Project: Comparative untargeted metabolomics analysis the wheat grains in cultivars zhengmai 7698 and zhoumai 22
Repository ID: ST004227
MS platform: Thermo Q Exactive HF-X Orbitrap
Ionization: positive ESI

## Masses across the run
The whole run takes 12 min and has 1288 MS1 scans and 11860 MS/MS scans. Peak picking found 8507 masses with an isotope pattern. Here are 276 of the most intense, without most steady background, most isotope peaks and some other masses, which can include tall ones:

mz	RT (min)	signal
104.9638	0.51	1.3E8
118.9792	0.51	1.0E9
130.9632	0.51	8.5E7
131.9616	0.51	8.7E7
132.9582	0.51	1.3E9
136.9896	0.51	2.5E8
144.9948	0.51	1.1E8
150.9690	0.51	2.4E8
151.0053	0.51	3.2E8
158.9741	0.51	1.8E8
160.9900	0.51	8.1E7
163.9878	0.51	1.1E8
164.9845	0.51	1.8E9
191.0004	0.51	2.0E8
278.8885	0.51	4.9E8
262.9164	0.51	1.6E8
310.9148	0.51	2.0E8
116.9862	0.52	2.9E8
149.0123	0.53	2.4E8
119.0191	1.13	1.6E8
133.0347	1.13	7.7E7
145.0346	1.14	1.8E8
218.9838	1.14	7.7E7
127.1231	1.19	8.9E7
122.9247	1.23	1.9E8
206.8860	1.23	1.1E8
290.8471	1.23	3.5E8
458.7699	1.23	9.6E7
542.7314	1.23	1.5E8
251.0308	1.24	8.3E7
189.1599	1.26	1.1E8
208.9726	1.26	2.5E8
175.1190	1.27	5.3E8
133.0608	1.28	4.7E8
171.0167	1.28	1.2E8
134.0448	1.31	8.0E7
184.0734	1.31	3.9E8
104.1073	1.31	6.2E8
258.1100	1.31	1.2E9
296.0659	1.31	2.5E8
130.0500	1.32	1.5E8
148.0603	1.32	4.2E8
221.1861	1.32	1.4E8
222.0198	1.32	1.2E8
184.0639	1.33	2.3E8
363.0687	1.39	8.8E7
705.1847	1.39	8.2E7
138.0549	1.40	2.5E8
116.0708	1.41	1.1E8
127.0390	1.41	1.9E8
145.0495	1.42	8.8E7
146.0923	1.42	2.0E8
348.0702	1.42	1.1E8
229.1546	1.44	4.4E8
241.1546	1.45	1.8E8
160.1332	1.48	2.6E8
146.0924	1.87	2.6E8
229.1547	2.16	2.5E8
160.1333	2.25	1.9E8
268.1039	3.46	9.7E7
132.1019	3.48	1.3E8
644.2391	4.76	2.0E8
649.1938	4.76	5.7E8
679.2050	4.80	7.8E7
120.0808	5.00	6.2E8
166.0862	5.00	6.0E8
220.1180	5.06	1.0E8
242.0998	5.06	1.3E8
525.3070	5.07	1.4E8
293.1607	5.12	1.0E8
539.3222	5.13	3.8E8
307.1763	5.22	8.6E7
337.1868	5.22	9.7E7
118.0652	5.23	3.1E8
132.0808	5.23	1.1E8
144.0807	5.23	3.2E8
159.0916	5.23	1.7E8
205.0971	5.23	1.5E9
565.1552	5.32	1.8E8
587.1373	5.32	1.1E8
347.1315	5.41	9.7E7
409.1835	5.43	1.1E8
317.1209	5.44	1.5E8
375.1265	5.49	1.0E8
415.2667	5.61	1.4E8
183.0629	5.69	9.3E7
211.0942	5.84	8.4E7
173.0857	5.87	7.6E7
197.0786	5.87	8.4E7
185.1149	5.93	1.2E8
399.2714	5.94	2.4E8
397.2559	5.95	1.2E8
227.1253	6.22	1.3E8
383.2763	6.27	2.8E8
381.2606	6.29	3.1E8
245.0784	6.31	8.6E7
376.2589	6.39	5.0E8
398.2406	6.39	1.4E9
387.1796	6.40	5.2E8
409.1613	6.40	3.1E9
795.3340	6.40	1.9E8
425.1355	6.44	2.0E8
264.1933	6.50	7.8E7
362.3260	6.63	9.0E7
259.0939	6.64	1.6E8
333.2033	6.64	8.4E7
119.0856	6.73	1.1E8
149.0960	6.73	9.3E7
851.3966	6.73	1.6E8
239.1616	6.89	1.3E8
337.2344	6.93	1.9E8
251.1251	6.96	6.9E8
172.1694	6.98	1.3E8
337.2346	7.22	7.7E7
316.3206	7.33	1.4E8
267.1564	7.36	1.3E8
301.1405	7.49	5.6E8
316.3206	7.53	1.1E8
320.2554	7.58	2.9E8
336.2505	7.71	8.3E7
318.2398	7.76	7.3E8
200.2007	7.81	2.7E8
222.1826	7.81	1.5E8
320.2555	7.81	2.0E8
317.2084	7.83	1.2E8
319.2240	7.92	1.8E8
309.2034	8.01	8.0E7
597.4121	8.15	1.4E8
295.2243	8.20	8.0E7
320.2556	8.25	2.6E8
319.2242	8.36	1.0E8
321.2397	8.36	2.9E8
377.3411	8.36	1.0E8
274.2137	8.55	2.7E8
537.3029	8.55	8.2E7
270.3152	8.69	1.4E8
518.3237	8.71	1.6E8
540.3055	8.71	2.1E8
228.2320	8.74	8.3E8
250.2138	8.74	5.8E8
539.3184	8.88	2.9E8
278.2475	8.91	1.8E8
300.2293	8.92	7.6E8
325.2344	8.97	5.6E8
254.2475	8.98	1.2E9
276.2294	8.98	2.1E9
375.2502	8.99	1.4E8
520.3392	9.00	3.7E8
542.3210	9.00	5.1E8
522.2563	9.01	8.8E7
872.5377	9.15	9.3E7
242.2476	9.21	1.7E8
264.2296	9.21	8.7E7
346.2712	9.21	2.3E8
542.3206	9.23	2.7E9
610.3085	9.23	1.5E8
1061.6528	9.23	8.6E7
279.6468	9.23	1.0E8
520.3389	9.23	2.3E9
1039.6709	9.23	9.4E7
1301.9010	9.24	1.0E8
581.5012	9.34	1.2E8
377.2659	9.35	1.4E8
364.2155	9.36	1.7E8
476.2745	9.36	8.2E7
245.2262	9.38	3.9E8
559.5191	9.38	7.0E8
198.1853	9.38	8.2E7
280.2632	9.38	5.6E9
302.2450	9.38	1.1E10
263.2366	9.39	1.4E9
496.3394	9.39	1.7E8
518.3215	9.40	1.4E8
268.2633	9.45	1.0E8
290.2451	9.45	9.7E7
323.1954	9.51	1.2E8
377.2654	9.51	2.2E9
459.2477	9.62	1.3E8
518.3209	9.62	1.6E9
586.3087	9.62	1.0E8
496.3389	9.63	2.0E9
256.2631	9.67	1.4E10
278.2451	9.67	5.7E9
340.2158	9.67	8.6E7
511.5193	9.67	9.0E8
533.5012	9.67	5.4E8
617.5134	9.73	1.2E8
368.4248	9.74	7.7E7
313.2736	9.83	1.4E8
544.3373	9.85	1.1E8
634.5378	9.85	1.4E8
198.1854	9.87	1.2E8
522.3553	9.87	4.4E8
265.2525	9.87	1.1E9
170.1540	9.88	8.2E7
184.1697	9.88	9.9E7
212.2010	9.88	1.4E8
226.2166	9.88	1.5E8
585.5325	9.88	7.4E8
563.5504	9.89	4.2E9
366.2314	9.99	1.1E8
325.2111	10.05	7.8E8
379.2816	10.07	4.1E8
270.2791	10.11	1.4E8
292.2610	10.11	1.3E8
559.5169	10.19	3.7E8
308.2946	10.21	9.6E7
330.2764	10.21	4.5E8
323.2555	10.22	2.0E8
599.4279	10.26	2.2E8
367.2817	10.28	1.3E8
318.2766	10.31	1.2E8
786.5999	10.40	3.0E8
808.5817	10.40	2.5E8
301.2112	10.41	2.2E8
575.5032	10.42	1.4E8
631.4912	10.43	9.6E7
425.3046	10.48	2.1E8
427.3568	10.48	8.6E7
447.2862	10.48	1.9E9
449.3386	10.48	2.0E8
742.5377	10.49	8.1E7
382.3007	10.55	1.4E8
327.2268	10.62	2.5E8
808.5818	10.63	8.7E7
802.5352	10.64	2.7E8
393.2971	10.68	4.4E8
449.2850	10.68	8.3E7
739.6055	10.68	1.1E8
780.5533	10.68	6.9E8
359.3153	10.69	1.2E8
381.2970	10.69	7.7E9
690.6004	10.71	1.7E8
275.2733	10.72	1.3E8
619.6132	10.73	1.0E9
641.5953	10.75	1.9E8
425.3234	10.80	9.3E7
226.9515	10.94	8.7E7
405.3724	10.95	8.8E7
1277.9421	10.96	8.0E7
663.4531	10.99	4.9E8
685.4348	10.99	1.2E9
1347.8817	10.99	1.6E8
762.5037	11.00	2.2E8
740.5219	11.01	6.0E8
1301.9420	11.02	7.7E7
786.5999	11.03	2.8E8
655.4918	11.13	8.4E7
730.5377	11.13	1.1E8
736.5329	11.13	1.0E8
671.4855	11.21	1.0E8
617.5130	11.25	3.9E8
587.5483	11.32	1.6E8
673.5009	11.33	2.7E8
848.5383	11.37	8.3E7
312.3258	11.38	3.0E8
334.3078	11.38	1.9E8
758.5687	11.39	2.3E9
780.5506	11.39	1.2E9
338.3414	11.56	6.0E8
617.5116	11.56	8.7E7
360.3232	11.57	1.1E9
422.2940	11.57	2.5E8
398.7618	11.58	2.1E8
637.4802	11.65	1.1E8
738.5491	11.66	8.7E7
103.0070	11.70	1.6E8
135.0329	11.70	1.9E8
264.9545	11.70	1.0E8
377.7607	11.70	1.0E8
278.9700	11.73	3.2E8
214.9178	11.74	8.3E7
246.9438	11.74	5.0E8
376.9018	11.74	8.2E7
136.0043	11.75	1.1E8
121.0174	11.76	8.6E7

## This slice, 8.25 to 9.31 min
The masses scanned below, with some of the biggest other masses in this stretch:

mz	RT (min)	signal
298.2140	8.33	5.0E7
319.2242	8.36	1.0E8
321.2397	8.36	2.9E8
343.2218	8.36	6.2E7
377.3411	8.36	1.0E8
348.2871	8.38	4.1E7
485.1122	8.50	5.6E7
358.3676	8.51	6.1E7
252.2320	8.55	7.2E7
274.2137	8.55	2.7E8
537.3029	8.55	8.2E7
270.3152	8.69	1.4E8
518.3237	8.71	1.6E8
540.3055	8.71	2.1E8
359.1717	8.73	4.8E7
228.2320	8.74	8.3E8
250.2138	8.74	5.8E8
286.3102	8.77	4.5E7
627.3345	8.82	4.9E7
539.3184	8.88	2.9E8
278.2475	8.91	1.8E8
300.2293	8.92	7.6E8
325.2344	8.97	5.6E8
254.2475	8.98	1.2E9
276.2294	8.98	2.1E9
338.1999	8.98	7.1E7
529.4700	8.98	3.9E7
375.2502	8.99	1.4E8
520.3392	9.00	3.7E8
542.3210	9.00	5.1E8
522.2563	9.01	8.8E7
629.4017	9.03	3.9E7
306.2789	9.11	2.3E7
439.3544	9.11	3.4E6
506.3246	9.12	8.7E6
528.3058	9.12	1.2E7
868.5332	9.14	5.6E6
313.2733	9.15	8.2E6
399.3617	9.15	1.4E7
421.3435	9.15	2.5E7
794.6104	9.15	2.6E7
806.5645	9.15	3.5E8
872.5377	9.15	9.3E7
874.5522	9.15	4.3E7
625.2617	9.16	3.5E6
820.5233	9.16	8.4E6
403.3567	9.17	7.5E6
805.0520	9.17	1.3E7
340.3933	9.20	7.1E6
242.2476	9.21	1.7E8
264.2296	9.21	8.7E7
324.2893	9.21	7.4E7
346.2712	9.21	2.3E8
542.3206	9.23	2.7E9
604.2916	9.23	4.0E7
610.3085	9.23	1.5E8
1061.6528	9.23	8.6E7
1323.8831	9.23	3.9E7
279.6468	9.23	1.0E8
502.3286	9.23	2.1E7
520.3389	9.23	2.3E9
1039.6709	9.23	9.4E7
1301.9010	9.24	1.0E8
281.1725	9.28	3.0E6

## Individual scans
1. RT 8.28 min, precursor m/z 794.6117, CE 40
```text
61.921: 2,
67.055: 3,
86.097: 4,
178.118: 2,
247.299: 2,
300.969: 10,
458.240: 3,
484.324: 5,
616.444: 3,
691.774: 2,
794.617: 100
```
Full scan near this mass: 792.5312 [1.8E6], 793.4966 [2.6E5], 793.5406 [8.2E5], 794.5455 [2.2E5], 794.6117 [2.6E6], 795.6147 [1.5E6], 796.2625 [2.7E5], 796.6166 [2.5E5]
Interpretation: By mass alone: 86.097 C5H12N+, 67.055 C5H7+. Formula: undetermined. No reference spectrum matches.

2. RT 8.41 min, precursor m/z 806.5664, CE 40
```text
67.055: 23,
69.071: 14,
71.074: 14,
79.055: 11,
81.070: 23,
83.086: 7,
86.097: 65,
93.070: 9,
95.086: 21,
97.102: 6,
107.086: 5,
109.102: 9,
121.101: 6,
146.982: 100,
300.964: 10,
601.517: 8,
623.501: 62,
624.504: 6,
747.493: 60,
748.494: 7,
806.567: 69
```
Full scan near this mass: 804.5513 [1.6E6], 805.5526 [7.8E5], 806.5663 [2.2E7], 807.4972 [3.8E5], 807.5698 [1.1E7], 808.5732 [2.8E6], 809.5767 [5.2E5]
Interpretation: Likely formula C44H82NO8P ([M+Na]+, ion C44H82NNaO8P+). Likely class: Glycerophospholipids.
Peak formulas, by exact mass:
  806.567 C44H82NNaO8P+ (precursor)
  747.493 C41H73NaO8P+
  601.517 C37H70NaO4+
  146.982 C2H5NaO4P+
  121.101 C9H13+
  109.102 C8H13+
  107.086 C8H11+
  97.102 C7H13+
  95.086 C7H11+
  93.070 C7H9+
  86.097 C5H12N+
  83.086 C6H11+
  81.070 C6H9+
  79.055 C6H7+
  69.071 C5H9+
  67.055 C5H7+

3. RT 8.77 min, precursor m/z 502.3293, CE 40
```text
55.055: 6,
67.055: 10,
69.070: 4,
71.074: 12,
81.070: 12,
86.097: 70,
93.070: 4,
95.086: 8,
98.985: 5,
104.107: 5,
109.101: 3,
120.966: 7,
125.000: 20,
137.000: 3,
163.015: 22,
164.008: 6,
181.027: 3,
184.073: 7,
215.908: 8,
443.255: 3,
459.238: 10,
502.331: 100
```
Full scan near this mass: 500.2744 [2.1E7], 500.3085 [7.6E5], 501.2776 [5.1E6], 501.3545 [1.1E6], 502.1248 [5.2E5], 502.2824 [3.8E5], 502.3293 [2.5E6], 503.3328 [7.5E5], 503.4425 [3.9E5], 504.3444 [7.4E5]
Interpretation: Likely formula C26H48NO6P ([M+H]+, ion C26H49NO6P+). Likely class: Glycerophospholipids.
Peak formulas, by exact mass:
  502.331 C26H49NO6P+ (precursor)
  443.255 C23H40O6P+
  184.073 C5H15NO4P+
  181.027 C5H10O5P+
  163.015 C5H8O4P+
  137.000 C3H6O4P+
  125.000 C2H6O4P+
  109.101 C8H13+
  104.107 C5H14NO+
  98.985 H4O4P+
  95.086 C7H11+
  93.070 C7H9+
  86.097 C5H12N+
  81.070 C6H9+
  69.070 C5H9+
  67.055 C5H7+
  55.055 C4H7+

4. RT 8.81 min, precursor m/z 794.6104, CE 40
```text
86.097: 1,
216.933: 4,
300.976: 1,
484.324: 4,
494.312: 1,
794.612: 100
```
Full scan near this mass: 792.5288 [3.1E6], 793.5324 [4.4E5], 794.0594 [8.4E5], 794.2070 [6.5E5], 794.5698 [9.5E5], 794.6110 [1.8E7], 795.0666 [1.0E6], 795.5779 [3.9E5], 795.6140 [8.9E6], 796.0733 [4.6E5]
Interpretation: Best ion formula, uncertain: C44H85NNaO9+. This ion alone may not settle the call.
Peak formulas, by exact mass:
  794.612 C44H85NNaO9+ (precursor)
  494.312 C25H45NNaO7+
  484.324 C24H47NNaO7+
  86.097 C5H12N+

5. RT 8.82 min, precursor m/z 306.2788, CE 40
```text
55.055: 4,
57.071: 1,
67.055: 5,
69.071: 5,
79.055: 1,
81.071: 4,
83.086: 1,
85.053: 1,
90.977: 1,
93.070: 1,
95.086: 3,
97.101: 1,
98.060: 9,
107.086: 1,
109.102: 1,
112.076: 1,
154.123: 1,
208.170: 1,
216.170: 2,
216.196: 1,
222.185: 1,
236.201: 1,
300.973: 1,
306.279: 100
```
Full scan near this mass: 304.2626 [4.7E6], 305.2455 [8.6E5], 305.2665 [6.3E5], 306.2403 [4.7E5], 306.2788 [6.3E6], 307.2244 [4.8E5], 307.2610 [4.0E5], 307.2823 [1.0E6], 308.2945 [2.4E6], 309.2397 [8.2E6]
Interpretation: Likely formula C20H35NO ([M+H]+, ion C20H36NO+).
Peak formulas, by exact mass:
  306.279 C20H36NO+ (precursor)
  236.201 C15H26NO+
  222.185 C14H24NO+
  208.170 C13H22NO+
  154.123 C9H16NO+
  112.076 C6H10NO+
  109.102 C8H13+
  107.086 C8H11+
  98.060 C5H8NO+
  97.101 C7H13+
  95.086 C7H11+
  93.070 C7H9+
  83.086 C6H11+
  81.071 C6H9+
  79.055 C6H7+
  69.071 C5H9+
  67.055 C5H7+
  57.071 C4H9+
  55.055 C4H7+

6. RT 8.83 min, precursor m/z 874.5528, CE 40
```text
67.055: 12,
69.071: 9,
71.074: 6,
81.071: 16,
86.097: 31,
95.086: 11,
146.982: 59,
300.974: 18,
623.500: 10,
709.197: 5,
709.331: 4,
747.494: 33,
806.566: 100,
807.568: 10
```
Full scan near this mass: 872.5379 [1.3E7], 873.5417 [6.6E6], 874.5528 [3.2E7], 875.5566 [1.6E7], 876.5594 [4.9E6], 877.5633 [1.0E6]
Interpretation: By mass alone: 95.086 C7H11+, 86.097 C5H12N+, 81.071 C6H9+, 69.071 C5H9+, 67.055 C5H7+. Formula: undetermined. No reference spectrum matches.

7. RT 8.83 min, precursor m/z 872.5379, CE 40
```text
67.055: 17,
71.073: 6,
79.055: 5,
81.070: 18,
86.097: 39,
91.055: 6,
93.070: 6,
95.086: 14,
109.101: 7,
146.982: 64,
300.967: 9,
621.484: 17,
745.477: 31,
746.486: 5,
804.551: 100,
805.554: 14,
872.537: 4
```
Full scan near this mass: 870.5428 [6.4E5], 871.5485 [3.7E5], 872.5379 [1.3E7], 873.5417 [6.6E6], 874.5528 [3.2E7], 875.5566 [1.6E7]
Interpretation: By mass alone: 109.101 C8H13+, 95.086 C7H11+, 93.070 C7H9+, 91.055 C7H7+, 86.097 C5H12N+, 81.070 C6H9+, 67.055 C5H7+. Formula: undetermined. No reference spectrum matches.

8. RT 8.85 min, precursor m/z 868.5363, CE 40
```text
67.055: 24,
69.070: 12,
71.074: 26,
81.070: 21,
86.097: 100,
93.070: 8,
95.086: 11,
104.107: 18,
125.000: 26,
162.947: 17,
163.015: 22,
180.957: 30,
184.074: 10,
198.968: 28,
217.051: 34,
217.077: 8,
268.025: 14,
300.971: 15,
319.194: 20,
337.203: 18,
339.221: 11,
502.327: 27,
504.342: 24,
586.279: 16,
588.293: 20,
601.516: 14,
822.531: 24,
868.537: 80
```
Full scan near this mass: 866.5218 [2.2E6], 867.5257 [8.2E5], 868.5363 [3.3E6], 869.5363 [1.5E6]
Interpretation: Losses from the precursor: CH2O2 to 822.531. By mass alone: 104.107 C5H14NO+, 95.086 C7H11+, 93.070 C7H9+, 86.097 C5H12N+, 81.070 C6H9+, 69.070 C5H9+, 67.055 C5H7+. Formula: undetermined. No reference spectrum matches.

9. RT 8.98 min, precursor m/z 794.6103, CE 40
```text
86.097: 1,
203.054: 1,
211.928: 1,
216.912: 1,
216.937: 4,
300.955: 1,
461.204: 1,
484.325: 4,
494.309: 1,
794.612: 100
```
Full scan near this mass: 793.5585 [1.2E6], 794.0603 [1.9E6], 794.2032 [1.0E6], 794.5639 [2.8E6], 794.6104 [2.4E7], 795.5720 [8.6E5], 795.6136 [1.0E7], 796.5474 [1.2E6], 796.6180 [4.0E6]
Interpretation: Best ion formula, uncertain: C44H85NNaO9+. This ion alone may not settle the call.

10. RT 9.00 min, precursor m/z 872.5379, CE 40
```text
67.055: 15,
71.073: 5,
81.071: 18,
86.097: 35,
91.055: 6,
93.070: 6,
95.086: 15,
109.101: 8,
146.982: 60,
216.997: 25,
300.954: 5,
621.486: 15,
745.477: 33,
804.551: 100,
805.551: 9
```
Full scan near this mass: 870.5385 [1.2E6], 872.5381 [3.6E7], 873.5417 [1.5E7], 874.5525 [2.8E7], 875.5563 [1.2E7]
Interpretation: By mass alone: 109.101 C8H13+, 95.086 C7H11+, 93.070 C7H9+, 91.055 C7H7+, 86.097 C5H12N+, 81.071 C6H9+, 67.055 C5H7+. Formula: undetermined. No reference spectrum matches.

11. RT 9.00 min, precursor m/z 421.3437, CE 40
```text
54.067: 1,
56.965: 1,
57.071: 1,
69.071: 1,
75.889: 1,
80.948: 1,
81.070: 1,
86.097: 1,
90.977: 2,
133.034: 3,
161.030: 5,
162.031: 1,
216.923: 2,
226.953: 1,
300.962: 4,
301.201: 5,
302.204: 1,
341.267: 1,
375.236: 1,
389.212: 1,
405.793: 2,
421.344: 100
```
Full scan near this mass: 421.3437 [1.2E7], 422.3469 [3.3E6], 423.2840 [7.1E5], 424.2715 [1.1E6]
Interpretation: By mass alone: 86.097 C5H12N+, 81.070 C6H9+, 69.071 C5H9+, 57.071 C4H9+. Formula: undetermined. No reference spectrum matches.

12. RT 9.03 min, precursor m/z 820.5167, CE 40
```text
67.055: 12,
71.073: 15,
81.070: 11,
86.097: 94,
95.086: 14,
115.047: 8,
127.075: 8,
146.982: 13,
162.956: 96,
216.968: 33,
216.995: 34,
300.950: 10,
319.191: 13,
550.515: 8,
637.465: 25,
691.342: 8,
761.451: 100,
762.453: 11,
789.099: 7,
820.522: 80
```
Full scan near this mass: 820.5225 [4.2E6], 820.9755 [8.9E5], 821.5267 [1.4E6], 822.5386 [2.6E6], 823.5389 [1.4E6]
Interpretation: By mass alone: 95.086 C7H11+, 86.097 C5H12N+, 81.070 C6H9+, 67.055 C5H7+. Formula: undetermined. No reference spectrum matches.

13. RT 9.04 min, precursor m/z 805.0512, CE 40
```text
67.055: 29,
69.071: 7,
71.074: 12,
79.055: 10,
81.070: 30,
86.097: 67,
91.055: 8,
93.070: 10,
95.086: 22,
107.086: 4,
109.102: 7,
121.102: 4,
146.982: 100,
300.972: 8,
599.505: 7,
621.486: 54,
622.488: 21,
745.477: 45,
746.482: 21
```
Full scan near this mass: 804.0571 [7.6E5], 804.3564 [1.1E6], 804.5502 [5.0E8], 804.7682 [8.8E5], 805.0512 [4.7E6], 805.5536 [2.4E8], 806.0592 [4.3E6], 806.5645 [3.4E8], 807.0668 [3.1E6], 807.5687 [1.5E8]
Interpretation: By mass alone: 109.102 C8H13+, 95.086 C7H11+, 93.070 C7H9+, 91.055 C7H7+, 86.097 C5H12N+, 81.070 C6H9+, 79.055 C6H7+, 69.071 C5H9+, 67.055 C5H7+. Formula: undetermined. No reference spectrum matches. The spectrum may be mixed.

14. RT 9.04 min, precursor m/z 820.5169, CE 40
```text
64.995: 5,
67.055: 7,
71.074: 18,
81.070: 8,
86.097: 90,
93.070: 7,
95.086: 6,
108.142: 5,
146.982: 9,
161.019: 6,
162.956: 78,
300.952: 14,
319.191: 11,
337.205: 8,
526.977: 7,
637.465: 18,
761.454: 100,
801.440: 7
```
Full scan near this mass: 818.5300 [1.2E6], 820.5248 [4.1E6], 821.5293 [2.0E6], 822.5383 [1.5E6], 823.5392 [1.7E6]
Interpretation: By mass alone: 95.086 C7H11+, 93.070 C7H9+, 86.097 C5H12N+, 81.070 C6H9+, 67.055 C5H7+. Formula: undetermined. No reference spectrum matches.

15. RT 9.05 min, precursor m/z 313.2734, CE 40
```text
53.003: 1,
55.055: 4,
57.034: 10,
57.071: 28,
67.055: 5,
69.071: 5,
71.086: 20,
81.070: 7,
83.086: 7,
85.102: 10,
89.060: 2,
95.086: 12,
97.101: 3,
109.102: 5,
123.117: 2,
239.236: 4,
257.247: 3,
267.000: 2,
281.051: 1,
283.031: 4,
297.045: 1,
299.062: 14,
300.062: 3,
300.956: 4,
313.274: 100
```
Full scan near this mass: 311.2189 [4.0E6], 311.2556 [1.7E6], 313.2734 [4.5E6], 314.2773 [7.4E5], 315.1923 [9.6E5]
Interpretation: Likely the lipid MG 16:0 (C19H38O4, [M+H-H2O]+).
Peak formulas, by exact mass:
  313.274 C19H37O3+ (precursor)
  257.247 C16H33O2+
  123.117 C9H15+
  109.102 C8H13+
  97.101 C7H13+
  95.086 C7H11+
  85.102 C6H13+
  83.086 C6H11+
  81.070 C6H9+
  71.086 C5H11+
  69.071 C5H9+
  67.055 C5H7+
  57.071 C4H9+
  57.034 C3H5O+
  55.055 C4H7+
  53.003 C3HO+

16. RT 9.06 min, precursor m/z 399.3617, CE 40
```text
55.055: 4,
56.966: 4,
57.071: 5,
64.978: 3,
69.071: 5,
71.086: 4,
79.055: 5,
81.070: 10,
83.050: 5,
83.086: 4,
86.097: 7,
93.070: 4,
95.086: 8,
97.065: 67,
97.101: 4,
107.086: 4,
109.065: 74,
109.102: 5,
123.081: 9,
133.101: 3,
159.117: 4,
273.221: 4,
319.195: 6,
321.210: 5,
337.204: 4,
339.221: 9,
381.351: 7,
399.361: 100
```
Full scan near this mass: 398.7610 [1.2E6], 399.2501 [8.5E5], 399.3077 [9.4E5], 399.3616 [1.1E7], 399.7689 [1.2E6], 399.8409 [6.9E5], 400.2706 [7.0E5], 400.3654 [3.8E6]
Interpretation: Tentatively campest-4-en-3-one, CC(C)C(C)CCC(C)C1CCC2C3CCC4=CC(=O)CCC4(C)C3CCC12C (C28H46O, [M+H]+). Likely class: Steroids and steroid derivatives.
Peak formulas, by exact mass:
  399.361 C28H47O+ (precursor)
  273.221 C19H29O+
  159.117 C12H15+
  133.101 C10H13+
  123.081 C8H11O+
  109.102 C8H13+
  109.065 C7H9O+
  107.086 C8H11+
  97.101 C7H13+
  97.065 C6H9O+
  95.086 C7H11+
  93.070 C7H9+
  83.086 C6H11+
  83.050 C5H7O+
  81.070 C6H9+
  79.055 C6H7+
  71.086 C5H11+
  69.071 C5H9+
  57.071 C4H9+
  55.055 C4H7+
Ranked candidates for C28H46O [M+H]+:
  campest-4-en-3-one, CC(C)C(C)CCC(C)C1CCC2C3CCC4=CC(=O)CCC4(C)C3CCC12C (0.67)
  CCC(C)CCCC(C)C1CCC2C3CCC4=CC(=O)CCC4(C)C3CCC12C (0.03)
  something else (0.30)

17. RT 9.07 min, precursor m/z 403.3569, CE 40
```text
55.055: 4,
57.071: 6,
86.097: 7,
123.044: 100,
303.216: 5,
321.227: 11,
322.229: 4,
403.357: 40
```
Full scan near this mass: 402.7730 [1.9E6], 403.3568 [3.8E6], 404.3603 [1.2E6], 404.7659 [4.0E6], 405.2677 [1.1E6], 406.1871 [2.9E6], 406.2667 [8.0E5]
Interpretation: The ion is C27H47O2+.
Peak formulas, by exact mass:
  403.357 C27H47O2+ (precursor)
  123.044 C7H7O2+
  57.071 C4H9+
  55.055 C4H7+
Ranked candidates for C27H46O2 [M+H]+:
  2-henicos-1-enylbenzene-1,3-diol, CCCCCCCCCCCCCCCCCCCC=Cc1c(O)cccc1O (0.14)
  CCCCCCCCCCCCCCCCCCCCCC1=CC(=O)C=CC1=O (in silico) (0.05)
  something else (0.81)

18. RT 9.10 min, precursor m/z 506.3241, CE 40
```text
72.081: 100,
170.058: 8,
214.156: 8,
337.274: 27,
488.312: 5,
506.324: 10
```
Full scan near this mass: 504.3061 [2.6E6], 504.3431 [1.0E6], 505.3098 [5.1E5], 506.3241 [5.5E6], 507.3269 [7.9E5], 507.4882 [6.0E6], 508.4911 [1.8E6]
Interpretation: Likely formula C25H48NO7P ([M+H]+, ion C25H49NO7P+). Likely class: Glycerophospholipids.
Peak formulas, by exact mass:
  506.324 C25H49NO7P+ (precursor)
  337.274 C21H37O3+
  170.058 C4H13NO4P+
  72.081 C4H10N+
Ranked candidates for C25H48NO7P [M+H]+:
  CCCCCC=CCC=CCCCCCCCC(=O)OC(CO)COP(=O)(O)OCCN(C)C (0.23)
  CCCCCC=CCC=CCCCCCCCC(=O)OCC(O)COP(=O)(O)OCCN(C)C (in silico) (0.16)
  something else (0.61)

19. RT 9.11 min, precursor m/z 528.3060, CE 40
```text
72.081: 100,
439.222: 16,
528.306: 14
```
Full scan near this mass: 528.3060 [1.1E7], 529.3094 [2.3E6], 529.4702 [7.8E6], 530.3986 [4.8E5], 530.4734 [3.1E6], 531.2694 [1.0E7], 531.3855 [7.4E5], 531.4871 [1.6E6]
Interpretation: Elutes with scan 18, and the two masses fit one molecule, C25H48NO7P, as [M+H]+ there and [M+Na]+ here. That would make the ion C25H48NNaO7P+.
Peak formulas, by exact mass:
  528.306 C25H48NNaO7P+ (precursor)
  439.222 C21H37NaO6P+
  72.081 C4H10N+

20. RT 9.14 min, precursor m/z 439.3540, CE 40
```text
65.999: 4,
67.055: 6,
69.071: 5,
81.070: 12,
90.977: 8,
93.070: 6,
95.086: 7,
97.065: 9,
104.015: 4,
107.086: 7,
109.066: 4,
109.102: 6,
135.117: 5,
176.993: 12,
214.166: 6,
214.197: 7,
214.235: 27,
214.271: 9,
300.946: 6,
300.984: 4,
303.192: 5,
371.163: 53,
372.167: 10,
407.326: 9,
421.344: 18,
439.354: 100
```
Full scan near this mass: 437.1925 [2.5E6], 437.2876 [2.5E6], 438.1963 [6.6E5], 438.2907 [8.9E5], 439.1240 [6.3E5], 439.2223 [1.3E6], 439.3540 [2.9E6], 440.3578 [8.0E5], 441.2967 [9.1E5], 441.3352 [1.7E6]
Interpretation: Losses from the precursor: H2O to 421.344. By mass alone: 135.117 C10H15+, 109.102 C8H13+, 109.066 C7H9O+, 107.086 C8H11+, 97.065 C6H9O+, 95.086 C7H11+, 93.070 C7H9+, 81.070 C6H9+, 69.071 C5H9+, 67.055 C5H7+. Formula: undetermined. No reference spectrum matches.

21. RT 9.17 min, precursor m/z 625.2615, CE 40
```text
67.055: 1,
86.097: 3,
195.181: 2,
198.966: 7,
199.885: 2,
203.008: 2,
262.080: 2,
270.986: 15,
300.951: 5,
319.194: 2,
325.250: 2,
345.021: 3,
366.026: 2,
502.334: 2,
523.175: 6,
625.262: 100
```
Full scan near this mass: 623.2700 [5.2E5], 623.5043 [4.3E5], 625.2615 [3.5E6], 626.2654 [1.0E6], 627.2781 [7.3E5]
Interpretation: By mass alone: 86.097 C5H12N+, 67.055 C5H7+. Formula: undetermined. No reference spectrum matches.

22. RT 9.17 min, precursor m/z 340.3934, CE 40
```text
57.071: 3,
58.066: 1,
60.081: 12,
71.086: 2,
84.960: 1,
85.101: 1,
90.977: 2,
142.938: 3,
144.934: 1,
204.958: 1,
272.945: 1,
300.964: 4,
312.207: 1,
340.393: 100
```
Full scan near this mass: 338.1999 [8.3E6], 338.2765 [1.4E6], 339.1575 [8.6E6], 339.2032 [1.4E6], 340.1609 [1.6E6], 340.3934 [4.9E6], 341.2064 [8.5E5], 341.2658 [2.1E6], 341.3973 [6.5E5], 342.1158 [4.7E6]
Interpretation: The ion is C23H50N+. Likely class: Organonitrogen compounds.
Peak formulas, by exact mass:
  340.393 C23H50N+ (precursor)
  85.101 C6H13+
  71.086 C5H11+
  60.081 C3H10N+
  58.066 C3H8N+
  57.071 C4H9+
Ranked candidates for C23H50N [M]+:
  Eicosyltrimethylammonium, CCCCCCCCCCCCCCCCCCCC[N+](C)(C)C (0.36)
  something else (0.64)

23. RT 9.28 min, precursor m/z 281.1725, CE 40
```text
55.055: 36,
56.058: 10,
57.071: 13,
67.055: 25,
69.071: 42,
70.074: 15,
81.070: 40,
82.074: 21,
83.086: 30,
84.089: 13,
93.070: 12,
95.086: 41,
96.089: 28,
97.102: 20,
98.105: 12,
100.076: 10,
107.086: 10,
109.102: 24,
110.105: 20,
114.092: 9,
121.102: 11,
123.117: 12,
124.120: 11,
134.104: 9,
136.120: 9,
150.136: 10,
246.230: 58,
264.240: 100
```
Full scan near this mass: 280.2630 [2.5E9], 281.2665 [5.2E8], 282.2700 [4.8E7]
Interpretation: Likely formula C14H26O4 ([M+Na]+, ion C14H26NaO4+). The spectrum may be mixed.
Peak formulas, by exact mass:
  123.117 C9H15+
  121.102 C9H13+
  109.102 C8H13+
  107.086 C8H11+
  97.102 C7H13+
  95.086 C7H11+
  93.070 C7H9+
  83.086 C6H11+
  81.070 C6H9+
  69.071 C5H9+
  67.055 C5H7+
  57.071 C4H9+
  55.055 C4H7+
Ranked candidates for C14H26O4 [M+Na]+:
  Tetradecanedioic acid, O=C(O)CCCCCCCCCCCCC(=O)O (0.14)
  something else (0.86)

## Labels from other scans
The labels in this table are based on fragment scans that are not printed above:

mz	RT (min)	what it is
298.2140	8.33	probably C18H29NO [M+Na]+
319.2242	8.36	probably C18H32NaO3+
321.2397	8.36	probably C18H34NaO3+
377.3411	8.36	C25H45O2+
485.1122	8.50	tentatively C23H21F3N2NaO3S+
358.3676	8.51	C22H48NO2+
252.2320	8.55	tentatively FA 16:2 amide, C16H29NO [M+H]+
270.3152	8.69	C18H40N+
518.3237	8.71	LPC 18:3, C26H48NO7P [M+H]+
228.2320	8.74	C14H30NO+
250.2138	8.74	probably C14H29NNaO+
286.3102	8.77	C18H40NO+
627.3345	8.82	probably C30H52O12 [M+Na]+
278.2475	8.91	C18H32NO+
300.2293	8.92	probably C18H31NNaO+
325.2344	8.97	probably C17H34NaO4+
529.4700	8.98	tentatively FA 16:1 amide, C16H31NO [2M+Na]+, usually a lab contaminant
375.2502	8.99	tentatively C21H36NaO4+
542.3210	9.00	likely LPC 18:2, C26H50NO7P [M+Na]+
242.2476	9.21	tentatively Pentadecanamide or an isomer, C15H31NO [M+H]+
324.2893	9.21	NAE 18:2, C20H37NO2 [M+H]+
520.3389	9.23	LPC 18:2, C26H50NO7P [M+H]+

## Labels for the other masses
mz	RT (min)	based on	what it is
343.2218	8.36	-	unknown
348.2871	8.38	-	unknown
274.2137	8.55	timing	probably [M+Na]+ of the molecule that gives 252.2320 (tentatively FA 16:2 amide)
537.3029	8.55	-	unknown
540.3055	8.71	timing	probably [M+Na]+ of the molecule that gives 518.3237 (LPC 18:3)
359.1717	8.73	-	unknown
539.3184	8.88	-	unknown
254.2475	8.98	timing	probably [M+H]+ of the molecule that gives 529.4700 (tentatively FA 16:1 amide), usually a lab contaminant
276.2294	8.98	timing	probably [M+Na]+ of the molecule that gives 529.4700 (tentatively FA 16:1 amide), usually a lab contaminant
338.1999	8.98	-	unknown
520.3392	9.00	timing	probably [M+H]+ of the molecule that gives 542.3210 (likely LPC 18:2)
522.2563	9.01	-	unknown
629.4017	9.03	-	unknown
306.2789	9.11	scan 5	probably C20H35NO [M+H]+
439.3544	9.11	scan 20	unknown
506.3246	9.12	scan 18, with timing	probably [M+H]+ of the molecule that gives 528.3058 (C25H48NO7P)
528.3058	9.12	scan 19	probably C25H48NO7P [M+Na]+
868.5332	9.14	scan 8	unknown
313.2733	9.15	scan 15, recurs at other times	likely MG 16:0, C19H38O4 [M+H-H2O]+ (perhaps background, or a peak's tail)
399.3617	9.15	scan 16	tentatively campest-4-en-3-one, C28H46O [M+H]+
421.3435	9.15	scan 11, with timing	probably [M+Na]+ of the molecule that gives 399.3617 (tentatively campest-4-en-3-one)
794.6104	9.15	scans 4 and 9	tentatively C44H85NNaO9+
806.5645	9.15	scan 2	probably C44H82NO8P [M+Na]+
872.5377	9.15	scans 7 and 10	unknown
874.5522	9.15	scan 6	unknown
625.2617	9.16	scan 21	unknown
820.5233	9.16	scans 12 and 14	unknown
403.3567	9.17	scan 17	C27H47O2+
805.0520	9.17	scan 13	unknown
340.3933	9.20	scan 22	C23H50N+
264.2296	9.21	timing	probably [M+Na]+ of the molecule that gives 242.2476 (tentatively Pentadecanamide or an isomer)
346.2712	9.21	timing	probably [M+Na]+ of the molecule that gives 324.2893 (NAE 18:2)
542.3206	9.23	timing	probably [M+Na]+ of the molecule that gives 520.3389 (LPC 18:2)
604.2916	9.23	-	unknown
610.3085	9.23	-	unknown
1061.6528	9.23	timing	probably [2M+Na]+ of the molecule that gives 520.3389 (LPC 18:2)
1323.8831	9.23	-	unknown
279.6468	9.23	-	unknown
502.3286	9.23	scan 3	probably C26H48NO6P [M+H]+
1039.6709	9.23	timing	probably [2M+H]+ of the molecule that gives 520.3389 (LPC 18:2)
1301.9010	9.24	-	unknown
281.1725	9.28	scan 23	probably C14H26O4 [M+Na]+ (the spectrum may be mixed)

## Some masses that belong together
- At 8.55 min, 2 masses probably come from one molecule, tentatively FA 16:2 amide (C16H29NO): 252.2320 [M+H]+ and 274.2137 [M+Na]+.
- At 8.71 min, 2 masses probably come from one molecule, LPC 18:3 (C26H48NO7P): 518.3237 [M+H]+ and 540.3055 [M+Na]+.
- At 8.98 min, 3 masses probably come from one molecule, tentatively FA 16:1 amide (C16H31NO), usually a lab contaminant: 529.4700 [2M+Na]+, 254.2475 [M+H]+ and 276.2294 [M+Na]+.
- At 9.00 min, 2 masses probably come from one molecule, likely LPC 18:2 (C26H50NO7P): 542.3210 [M+Na]+ and 520.3392 [M+H]+.
- At 9.12 min, 2 masses probably come from one molecule, C25H48NO7P: 528.3058 [M+Na]+ and 506.3246 [M+H]+.
- At 9.15 min, 2 masses probably come from one molecule, tentatively campest-4-en-3-one (C28H46O): 399.3617 [M+H]+ and 421.3435 [M+Na]+.
- At 9.21 min, 2 masses probably come from one molecule, NAE 18:2 (C20H37NO2): 324.2893 [M+H]+ and 346.2712 [M+Na]+.
- At 9.21 min, 2 masses probably come from one molecule, tentatively Pentadecanamide or an isomer (C15H31NO): 242.2476 [M+H]+ and 264.2296 [M+Na]+.
- At 9.23 min, 4 masses probably come from one molecule, LPC 18:2 (C26H50NO7P): 520.3389 [M+H]+, 542.3206 [M+Na]+, 1039.6709 [2M+H]+ and 1061.6528 [2M+Na]+.